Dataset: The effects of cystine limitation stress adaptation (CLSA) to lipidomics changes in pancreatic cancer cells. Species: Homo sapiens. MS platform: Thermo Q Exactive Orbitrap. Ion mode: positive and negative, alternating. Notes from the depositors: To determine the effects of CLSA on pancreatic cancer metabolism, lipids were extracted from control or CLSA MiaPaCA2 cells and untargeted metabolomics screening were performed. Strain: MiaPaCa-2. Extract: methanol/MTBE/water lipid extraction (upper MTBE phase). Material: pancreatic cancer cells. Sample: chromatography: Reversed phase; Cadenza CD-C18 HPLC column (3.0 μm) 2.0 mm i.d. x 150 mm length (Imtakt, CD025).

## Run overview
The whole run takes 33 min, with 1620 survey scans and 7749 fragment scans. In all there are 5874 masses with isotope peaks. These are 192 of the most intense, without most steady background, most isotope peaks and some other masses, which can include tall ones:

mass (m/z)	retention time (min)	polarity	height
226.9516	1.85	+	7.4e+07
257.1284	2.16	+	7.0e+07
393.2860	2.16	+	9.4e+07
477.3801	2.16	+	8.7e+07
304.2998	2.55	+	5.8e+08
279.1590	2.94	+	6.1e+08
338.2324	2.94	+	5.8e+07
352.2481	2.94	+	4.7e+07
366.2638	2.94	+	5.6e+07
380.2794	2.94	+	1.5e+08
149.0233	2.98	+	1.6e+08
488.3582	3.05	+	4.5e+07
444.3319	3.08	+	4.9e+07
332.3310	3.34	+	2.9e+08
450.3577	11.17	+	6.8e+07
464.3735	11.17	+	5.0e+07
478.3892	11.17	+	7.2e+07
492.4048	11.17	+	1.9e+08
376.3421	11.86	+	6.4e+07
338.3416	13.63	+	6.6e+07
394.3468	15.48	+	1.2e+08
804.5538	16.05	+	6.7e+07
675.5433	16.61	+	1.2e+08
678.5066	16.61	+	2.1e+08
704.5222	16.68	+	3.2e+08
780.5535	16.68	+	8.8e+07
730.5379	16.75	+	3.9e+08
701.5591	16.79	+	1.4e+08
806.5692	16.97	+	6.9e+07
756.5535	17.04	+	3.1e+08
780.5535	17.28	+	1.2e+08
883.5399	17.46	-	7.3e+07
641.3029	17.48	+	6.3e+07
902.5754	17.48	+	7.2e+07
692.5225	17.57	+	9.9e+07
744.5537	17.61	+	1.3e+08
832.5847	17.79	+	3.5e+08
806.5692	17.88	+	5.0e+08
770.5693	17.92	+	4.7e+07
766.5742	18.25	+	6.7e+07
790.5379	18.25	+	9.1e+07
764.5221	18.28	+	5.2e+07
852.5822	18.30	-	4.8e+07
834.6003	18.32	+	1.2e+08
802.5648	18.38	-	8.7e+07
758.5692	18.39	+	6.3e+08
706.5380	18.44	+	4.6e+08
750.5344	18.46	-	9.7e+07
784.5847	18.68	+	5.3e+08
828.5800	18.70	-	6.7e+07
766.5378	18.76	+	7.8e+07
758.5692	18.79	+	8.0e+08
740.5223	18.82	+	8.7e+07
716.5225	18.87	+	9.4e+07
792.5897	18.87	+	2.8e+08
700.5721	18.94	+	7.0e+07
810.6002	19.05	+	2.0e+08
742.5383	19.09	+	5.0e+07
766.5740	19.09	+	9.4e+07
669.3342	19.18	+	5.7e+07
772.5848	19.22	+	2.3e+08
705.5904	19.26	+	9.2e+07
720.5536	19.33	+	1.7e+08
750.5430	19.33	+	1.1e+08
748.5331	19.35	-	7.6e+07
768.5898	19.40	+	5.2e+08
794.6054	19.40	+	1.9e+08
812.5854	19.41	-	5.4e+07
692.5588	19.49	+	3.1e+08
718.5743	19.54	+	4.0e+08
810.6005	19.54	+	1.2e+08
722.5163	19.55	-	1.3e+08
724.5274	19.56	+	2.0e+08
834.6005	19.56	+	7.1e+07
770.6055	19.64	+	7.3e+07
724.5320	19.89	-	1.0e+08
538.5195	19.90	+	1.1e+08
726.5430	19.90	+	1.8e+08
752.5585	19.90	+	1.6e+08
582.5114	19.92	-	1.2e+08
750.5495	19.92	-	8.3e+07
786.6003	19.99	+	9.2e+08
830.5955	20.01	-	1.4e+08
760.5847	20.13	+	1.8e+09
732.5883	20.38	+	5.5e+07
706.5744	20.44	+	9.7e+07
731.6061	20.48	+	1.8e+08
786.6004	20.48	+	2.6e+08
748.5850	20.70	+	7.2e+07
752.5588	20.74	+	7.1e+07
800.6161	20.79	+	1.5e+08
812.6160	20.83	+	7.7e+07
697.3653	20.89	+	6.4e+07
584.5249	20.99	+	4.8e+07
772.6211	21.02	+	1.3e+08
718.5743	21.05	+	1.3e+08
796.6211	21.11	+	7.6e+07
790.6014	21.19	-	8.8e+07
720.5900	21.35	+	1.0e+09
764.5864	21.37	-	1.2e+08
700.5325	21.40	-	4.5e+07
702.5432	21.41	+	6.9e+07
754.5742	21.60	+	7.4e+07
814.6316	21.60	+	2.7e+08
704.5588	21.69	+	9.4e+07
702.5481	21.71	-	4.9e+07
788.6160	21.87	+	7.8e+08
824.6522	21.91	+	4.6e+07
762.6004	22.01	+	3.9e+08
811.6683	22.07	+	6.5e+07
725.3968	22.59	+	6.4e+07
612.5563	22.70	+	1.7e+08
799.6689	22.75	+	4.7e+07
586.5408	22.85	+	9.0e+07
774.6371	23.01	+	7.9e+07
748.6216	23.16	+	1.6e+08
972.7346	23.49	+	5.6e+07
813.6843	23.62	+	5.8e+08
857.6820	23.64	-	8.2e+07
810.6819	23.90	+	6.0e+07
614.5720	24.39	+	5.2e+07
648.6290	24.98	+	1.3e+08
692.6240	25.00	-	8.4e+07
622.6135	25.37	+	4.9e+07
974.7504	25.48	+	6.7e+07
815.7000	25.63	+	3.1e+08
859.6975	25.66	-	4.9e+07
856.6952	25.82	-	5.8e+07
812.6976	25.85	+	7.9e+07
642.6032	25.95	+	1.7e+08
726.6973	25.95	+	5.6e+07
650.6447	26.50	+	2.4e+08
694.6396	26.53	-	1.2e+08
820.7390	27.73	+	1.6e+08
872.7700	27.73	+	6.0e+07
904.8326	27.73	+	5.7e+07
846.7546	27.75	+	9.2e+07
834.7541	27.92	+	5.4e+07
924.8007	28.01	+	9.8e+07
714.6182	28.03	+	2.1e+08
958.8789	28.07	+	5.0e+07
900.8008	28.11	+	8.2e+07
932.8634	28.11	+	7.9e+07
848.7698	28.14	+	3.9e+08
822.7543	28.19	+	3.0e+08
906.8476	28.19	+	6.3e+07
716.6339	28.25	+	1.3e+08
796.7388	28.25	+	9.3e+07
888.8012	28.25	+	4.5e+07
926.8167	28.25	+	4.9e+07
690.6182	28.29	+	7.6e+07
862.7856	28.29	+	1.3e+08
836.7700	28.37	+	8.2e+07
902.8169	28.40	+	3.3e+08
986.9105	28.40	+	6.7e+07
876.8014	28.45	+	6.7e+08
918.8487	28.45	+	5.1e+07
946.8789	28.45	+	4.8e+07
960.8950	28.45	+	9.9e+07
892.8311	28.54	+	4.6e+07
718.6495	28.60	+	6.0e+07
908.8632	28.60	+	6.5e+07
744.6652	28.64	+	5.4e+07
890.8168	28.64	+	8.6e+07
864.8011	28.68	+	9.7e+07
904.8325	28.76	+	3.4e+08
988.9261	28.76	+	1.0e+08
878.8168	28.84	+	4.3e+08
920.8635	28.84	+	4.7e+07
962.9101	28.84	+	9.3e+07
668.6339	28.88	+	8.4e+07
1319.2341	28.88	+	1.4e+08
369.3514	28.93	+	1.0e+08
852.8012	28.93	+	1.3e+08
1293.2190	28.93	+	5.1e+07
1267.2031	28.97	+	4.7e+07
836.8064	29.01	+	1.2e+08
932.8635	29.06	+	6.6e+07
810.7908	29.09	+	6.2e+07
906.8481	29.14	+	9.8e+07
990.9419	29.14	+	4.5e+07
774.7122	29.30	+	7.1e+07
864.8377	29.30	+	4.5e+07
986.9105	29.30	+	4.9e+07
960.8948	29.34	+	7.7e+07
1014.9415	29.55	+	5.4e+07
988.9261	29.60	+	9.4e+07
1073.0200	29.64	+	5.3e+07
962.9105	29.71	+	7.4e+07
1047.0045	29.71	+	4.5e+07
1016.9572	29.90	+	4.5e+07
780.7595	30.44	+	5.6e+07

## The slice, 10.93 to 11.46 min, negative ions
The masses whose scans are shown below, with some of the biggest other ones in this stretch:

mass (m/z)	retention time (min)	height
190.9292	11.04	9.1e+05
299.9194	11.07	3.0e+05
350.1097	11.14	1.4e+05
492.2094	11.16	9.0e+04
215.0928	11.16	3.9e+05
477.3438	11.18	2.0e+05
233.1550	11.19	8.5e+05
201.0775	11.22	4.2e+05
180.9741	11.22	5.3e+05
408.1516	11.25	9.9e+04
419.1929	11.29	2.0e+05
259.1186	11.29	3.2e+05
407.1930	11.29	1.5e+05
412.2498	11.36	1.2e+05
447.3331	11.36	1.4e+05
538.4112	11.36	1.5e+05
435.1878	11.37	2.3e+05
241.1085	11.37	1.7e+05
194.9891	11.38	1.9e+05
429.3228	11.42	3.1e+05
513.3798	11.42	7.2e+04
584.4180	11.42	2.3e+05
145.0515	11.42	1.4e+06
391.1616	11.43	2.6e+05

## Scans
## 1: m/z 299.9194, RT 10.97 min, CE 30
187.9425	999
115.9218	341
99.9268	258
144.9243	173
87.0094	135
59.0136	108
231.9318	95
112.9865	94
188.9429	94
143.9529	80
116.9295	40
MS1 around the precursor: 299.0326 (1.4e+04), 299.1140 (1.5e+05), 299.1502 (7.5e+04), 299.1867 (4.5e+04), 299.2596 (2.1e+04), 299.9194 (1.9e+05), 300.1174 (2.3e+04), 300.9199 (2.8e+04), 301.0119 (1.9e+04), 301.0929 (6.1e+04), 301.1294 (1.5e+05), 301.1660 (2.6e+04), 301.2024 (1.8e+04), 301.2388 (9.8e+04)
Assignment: Small ions: 87.0094 C3H3O3-, 59.0136 C2H3O2-. No confident formula. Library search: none.

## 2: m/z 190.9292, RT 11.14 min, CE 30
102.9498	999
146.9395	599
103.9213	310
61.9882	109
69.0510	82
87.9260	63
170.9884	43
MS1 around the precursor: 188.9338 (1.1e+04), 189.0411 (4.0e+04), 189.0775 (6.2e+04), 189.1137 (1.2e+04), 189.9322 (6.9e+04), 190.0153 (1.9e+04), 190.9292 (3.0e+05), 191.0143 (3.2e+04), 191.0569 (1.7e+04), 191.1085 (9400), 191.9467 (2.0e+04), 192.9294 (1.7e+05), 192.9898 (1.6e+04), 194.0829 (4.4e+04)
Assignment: Likely inorganic or metal-containing ion.

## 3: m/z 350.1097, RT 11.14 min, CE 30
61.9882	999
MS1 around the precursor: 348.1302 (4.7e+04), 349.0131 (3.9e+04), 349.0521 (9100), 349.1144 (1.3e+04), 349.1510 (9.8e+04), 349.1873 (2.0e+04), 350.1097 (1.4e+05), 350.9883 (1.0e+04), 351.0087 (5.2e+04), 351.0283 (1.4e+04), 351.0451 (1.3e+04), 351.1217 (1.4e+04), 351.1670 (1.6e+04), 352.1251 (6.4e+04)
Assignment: Candidate ion formulas, none certain: C13H20NO10- 0.67; C14H24NO5S2- 0.08. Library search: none.

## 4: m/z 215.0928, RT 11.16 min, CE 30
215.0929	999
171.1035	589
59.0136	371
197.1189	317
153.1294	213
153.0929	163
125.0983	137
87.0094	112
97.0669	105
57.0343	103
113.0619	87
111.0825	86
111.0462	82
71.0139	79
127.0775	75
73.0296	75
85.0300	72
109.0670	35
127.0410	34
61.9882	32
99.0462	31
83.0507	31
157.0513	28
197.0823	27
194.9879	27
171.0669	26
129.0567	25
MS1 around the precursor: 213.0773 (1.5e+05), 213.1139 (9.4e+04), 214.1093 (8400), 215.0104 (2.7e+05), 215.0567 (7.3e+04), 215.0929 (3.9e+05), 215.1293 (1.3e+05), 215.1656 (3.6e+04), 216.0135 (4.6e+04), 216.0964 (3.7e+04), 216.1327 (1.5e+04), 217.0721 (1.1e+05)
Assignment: Ion formula probably C10H15O5-. The spectrum may be mixed.
Assigned peaks:
  57.0343: C3H5O-
  59.0136: C2H3O2-
  71.0139: C3H3O2-
  73.0296: C3H5O2-
  83.0507: C5H7O-
  85.0300: C4H5O2-
  87.0094: C3H3O3-
  97.0669: C6H9O-
  99.0462: C5H7O2-
  111.0825: C7H11O-
  113.0619: C6H9O2-
  127.0410: C6H7O3- (C4H8O2 lost)
  129.0567: C6H9O3- (C4H6O2 lost)
  153.0929: C9H13O2- (CH2O3 lost)
  157.0513: C7H9O4- (C3H6O lost)
  171.0669: C8H11O4- (C2H4O lost)
  171.1035: C9H15O3- (CO2 lost)
  197.0823: C10H13O4- (H2O lost)
  215.0929: C10H15O5- (precursor)

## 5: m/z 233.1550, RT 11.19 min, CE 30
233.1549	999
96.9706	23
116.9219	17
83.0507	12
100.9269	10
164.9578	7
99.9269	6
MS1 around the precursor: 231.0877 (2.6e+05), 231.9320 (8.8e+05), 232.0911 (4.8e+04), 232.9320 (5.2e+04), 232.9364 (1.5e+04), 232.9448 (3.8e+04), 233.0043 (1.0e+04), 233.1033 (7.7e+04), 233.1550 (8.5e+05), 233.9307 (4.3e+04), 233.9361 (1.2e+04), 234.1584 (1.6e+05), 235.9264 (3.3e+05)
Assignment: Ion formula probably C15H21O2-. A better scan would help confirm this.

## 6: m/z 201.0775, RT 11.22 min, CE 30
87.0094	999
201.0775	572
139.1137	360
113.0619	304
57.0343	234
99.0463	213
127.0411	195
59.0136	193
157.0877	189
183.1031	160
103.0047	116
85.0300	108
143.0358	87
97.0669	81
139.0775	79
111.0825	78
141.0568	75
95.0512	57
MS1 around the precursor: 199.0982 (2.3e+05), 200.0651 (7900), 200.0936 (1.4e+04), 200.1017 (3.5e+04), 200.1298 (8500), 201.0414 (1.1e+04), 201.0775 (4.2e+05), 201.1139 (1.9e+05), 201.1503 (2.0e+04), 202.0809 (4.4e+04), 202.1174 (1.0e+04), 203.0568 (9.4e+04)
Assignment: Ion formula probably C9H13O5-.
Assigned peaks:
  57.0343: C3H5O-
  59.0136: C2H3O2-
  85.0300: C4H5O2-
  87.0094: C3H3O3-
  95.0512: C6H7O-
  97.0669: C6H9O-
  103.0047: C3H3O4- (C6H10O lost)
  111.0825: C7H11O- (C2H2O4 lost)
  113.0619: C6H9O2- (C3H4O3 lost)
  127.0411: C6H7O3- (C3H6O2 lost)
  139.0775: C8H11O2- (CH2O3 lost)
  141.0568: C7H9O3- (C2H4O2 lost)
  143.0358: C6H7O4- (C3H6O lost)
  157.0877: C8H13O3- (CO2 lost)
  201.0775: C9H13O5- (precursor)

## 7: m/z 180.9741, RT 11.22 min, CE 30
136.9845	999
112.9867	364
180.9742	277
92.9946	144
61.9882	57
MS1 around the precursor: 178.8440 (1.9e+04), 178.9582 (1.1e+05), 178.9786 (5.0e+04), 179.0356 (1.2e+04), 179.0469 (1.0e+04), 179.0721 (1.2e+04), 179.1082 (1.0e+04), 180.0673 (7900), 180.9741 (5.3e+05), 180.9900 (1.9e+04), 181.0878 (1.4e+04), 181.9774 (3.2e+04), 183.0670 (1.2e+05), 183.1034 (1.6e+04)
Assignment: Likely inorganic or metal-containing ion.

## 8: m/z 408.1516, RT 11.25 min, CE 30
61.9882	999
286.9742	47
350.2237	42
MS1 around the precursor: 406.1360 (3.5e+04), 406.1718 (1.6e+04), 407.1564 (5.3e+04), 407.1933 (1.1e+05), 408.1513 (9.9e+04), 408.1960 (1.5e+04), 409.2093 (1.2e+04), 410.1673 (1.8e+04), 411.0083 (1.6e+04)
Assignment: Candidate ion formulas, none certain: C16H26NO11- 0.57. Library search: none.

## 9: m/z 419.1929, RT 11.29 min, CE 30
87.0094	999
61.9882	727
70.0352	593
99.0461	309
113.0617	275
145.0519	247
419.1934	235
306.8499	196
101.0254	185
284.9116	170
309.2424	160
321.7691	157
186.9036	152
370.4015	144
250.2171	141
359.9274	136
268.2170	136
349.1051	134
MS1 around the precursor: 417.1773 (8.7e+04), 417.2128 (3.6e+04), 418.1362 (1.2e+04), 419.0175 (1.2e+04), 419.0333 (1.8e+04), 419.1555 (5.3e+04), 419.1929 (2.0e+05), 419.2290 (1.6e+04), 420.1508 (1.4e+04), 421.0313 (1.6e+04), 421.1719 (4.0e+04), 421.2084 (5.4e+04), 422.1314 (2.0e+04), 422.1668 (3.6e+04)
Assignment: Small ions: 145.0519 C7H5N4-, 87.0094 C3H3O3-. No confident formula. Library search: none.

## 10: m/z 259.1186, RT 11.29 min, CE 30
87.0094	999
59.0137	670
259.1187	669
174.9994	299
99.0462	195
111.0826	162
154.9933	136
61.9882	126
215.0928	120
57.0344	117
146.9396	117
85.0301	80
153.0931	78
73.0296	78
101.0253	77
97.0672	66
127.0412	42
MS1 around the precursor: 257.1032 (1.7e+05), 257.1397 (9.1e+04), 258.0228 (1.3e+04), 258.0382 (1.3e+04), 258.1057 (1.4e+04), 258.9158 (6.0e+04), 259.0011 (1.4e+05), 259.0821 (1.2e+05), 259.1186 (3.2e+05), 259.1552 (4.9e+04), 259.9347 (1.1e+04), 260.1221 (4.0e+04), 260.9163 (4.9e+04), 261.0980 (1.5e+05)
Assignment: Ion formula probably C12H19O6-. The spectrum may be mixed.
Assigned peaks:
  57.0344: C3H5O-
  59.0137: C2H3O2-
  73.0296: C3H5O2-
  85.0301: C4H5O2-
  87.0094: C3H3O3-
  99.0462: C5H7O2-
  101.0253: C4H5O3-
  111.0826: C7H11O-
  153.0931: C9H13O2-
  215.0928: C10H15O5- (C2H4O lost)
  259.1187: C12H19O6- (precursor)

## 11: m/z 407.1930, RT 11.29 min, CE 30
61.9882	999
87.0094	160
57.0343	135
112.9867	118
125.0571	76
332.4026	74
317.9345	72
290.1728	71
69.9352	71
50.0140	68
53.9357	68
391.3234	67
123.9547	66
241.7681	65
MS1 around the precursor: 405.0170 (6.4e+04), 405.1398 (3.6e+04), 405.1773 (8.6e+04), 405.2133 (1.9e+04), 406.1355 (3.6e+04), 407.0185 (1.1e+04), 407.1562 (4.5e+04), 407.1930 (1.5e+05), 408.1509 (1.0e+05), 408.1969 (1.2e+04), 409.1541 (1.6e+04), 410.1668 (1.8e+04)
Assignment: Small ions: 87.0094 C3H3O3-, 57.0343 C3H5O-. Candidate ion formulas, none certain: C19H27N4O6- 0.13. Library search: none.

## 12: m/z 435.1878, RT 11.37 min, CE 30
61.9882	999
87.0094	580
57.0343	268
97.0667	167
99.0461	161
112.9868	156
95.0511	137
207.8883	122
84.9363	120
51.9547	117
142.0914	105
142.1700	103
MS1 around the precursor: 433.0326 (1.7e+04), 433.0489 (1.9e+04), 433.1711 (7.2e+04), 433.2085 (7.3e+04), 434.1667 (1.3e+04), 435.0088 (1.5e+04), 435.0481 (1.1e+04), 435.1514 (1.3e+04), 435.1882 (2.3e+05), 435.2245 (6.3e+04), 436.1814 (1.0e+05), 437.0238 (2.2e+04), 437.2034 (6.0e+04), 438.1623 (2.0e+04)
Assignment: Small ions: 97.0667 C6H9O-, 87.0094 C3H3O3-, 57.0343 C3H5O-. No confident formula. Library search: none.

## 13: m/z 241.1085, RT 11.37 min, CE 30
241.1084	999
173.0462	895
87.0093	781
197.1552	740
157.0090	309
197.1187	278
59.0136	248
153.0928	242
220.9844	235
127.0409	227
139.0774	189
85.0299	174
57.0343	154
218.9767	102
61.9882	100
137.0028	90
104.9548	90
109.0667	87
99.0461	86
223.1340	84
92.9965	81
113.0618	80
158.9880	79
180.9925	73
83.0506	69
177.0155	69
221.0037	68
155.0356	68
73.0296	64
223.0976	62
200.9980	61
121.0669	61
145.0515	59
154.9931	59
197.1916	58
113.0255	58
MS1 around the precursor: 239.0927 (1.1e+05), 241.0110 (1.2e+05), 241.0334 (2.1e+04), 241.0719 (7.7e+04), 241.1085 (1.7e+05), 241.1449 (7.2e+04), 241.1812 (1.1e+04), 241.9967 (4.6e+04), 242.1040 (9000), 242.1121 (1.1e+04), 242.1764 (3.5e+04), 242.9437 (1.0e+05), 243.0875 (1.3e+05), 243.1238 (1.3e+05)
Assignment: Ion formula probably C12H17O5-. This ion alone may not settle the call. The spectrum may be mixed.
Assigned peaks:
  57.0343: C3H5O-
  59.0136: C2H3O2-
  73.0296: C3H5O2-
  83.0506: C5H7O-
  85.0299: C4H5O2-
  87.0093: C3H3O3-
  99.0461: C5H7O2-
  109.0667: C7H9O-
  113.0255: C5H5O3-
  113.0618: C6H9O2-
  121.0669: C8H9O-
  127.0409: C6H7O3-
  139.0774: C8H11O2-
  145.0515: C6H9O4- (C6H8O lost)
  153.0928: C9H13O2- (C3H4O3 lost)
  155.0356: C7H7O4- (C5H10O lost)
  173.0462: C7H9O5- (C5H8 lost)
  197.1187: C11H17O3- (CO2 lost)
  223.0976: C12H15O4- (H2O lost)
  241.1084: C12H17O5- (precursor)

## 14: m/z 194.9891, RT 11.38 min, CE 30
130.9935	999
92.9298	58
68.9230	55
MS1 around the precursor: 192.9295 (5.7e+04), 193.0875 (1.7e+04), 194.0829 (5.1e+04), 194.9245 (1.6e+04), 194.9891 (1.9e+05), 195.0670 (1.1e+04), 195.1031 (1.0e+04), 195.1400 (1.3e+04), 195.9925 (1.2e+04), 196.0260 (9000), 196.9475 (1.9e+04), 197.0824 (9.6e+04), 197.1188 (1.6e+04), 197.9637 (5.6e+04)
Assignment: Candidate ion formulas, none certain: C5H8O4PS- 0.15. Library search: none.

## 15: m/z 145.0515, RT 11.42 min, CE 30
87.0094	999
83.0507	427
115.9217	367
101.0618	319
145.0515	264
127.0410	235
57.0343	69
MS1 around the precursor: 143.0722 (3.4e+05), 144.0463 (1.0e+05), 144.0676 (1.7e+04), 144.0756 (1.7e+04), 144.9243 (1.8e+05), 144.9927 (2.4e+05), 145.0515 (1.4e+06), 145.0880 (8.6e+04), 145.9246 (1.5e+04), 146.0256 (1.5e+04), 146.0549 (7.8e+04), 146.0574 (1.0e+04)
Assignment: Ion formula probably C6H9O4-.
Assigned peaks:
  57.0343: C3H5O- (C3H4O3 lost)
  83.0507: C5H7O- (CH2O3 lost)
  87.0094: C3H3O3- (C3H6O lost)
  101.0618: C5H9O2- (CO2 lost)
  127.0410: C6H7O3- (H2O lost)
  145.0515: C6H9O4- (precursor)

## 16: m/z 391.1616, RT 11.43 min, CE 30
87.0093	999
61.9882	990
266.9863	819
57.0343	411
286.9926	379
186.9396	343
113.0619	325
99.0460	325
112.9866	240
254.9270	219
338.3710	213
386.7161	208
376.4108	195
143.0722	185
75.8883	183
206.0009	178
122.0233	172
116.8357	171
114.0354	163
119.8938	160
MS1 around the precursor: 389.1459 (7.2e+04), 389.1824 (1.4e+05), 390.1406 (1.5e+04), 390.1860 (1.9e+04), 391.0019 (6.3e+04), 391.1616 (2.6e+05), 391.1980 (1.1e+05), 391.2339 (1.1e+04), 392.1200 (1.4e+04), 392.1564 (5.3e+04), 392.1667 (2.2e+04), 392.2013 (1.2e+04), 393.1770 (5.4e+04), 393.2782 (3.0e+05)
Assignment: Small ions: 99.0460 C5H7O2-, 87.0093 C3H3O3-, 57.0343 C3H5O-. No confident formula. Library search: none.

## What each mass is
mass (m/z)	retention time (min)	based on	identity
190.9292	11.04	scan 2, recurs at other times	probably an inorganic or metal-containing ion (perhaps background, or a peak's tail)
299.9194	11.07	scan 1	unassigned
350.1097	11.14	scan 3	unassigned
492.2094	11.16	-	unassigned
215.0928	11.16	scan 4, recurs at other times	tentatively C10H15O5- (the spectrum may be mixed) (perhaps background, or a peak's tail)
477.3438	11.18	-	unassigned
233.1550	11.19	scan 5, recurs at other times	tentatively C15H21O2- (perhaps background, or a peak's tail)
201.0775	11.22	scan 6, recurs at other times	tentatively C9H13O5- (perhaps background, or a peak's tail)
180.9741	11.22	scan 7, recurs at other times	probably an inorganic or metal-containing ion (perhaps background, or a peak's tail)
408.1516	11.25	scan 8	unassigned
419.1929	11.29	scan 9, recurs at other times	unassigned (perhaps background, or a peak's tail)
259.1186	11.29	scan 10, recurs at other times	tentatively C12H19O6- (the spectrum may be mixed) (perhaps background, or a peak's tail)
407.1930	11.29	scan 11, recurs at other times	unassigned (perhaps background, or a peak's tail)
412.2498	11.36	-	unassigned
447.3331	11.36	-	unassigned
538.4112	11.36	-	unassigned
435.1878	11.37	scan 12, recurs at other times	unassigned (perhaps background, or a peak's tail)
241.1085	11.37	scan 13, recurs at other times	tentatively C12H17O5- (the spectrum may be mixed) (perhaps background, or a peak's tail)
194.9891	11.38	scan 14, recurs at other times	unassigned (perhaps background, or a peak's tail)
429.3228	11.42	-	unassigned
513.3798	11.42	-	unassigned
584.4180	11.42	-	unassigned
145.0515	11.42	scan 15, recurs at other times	tentatively C6H9O4- (perhaps background, or a peak's tail)
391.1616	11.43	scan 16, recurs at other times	unassigned (perhaps background, or a peak's tail)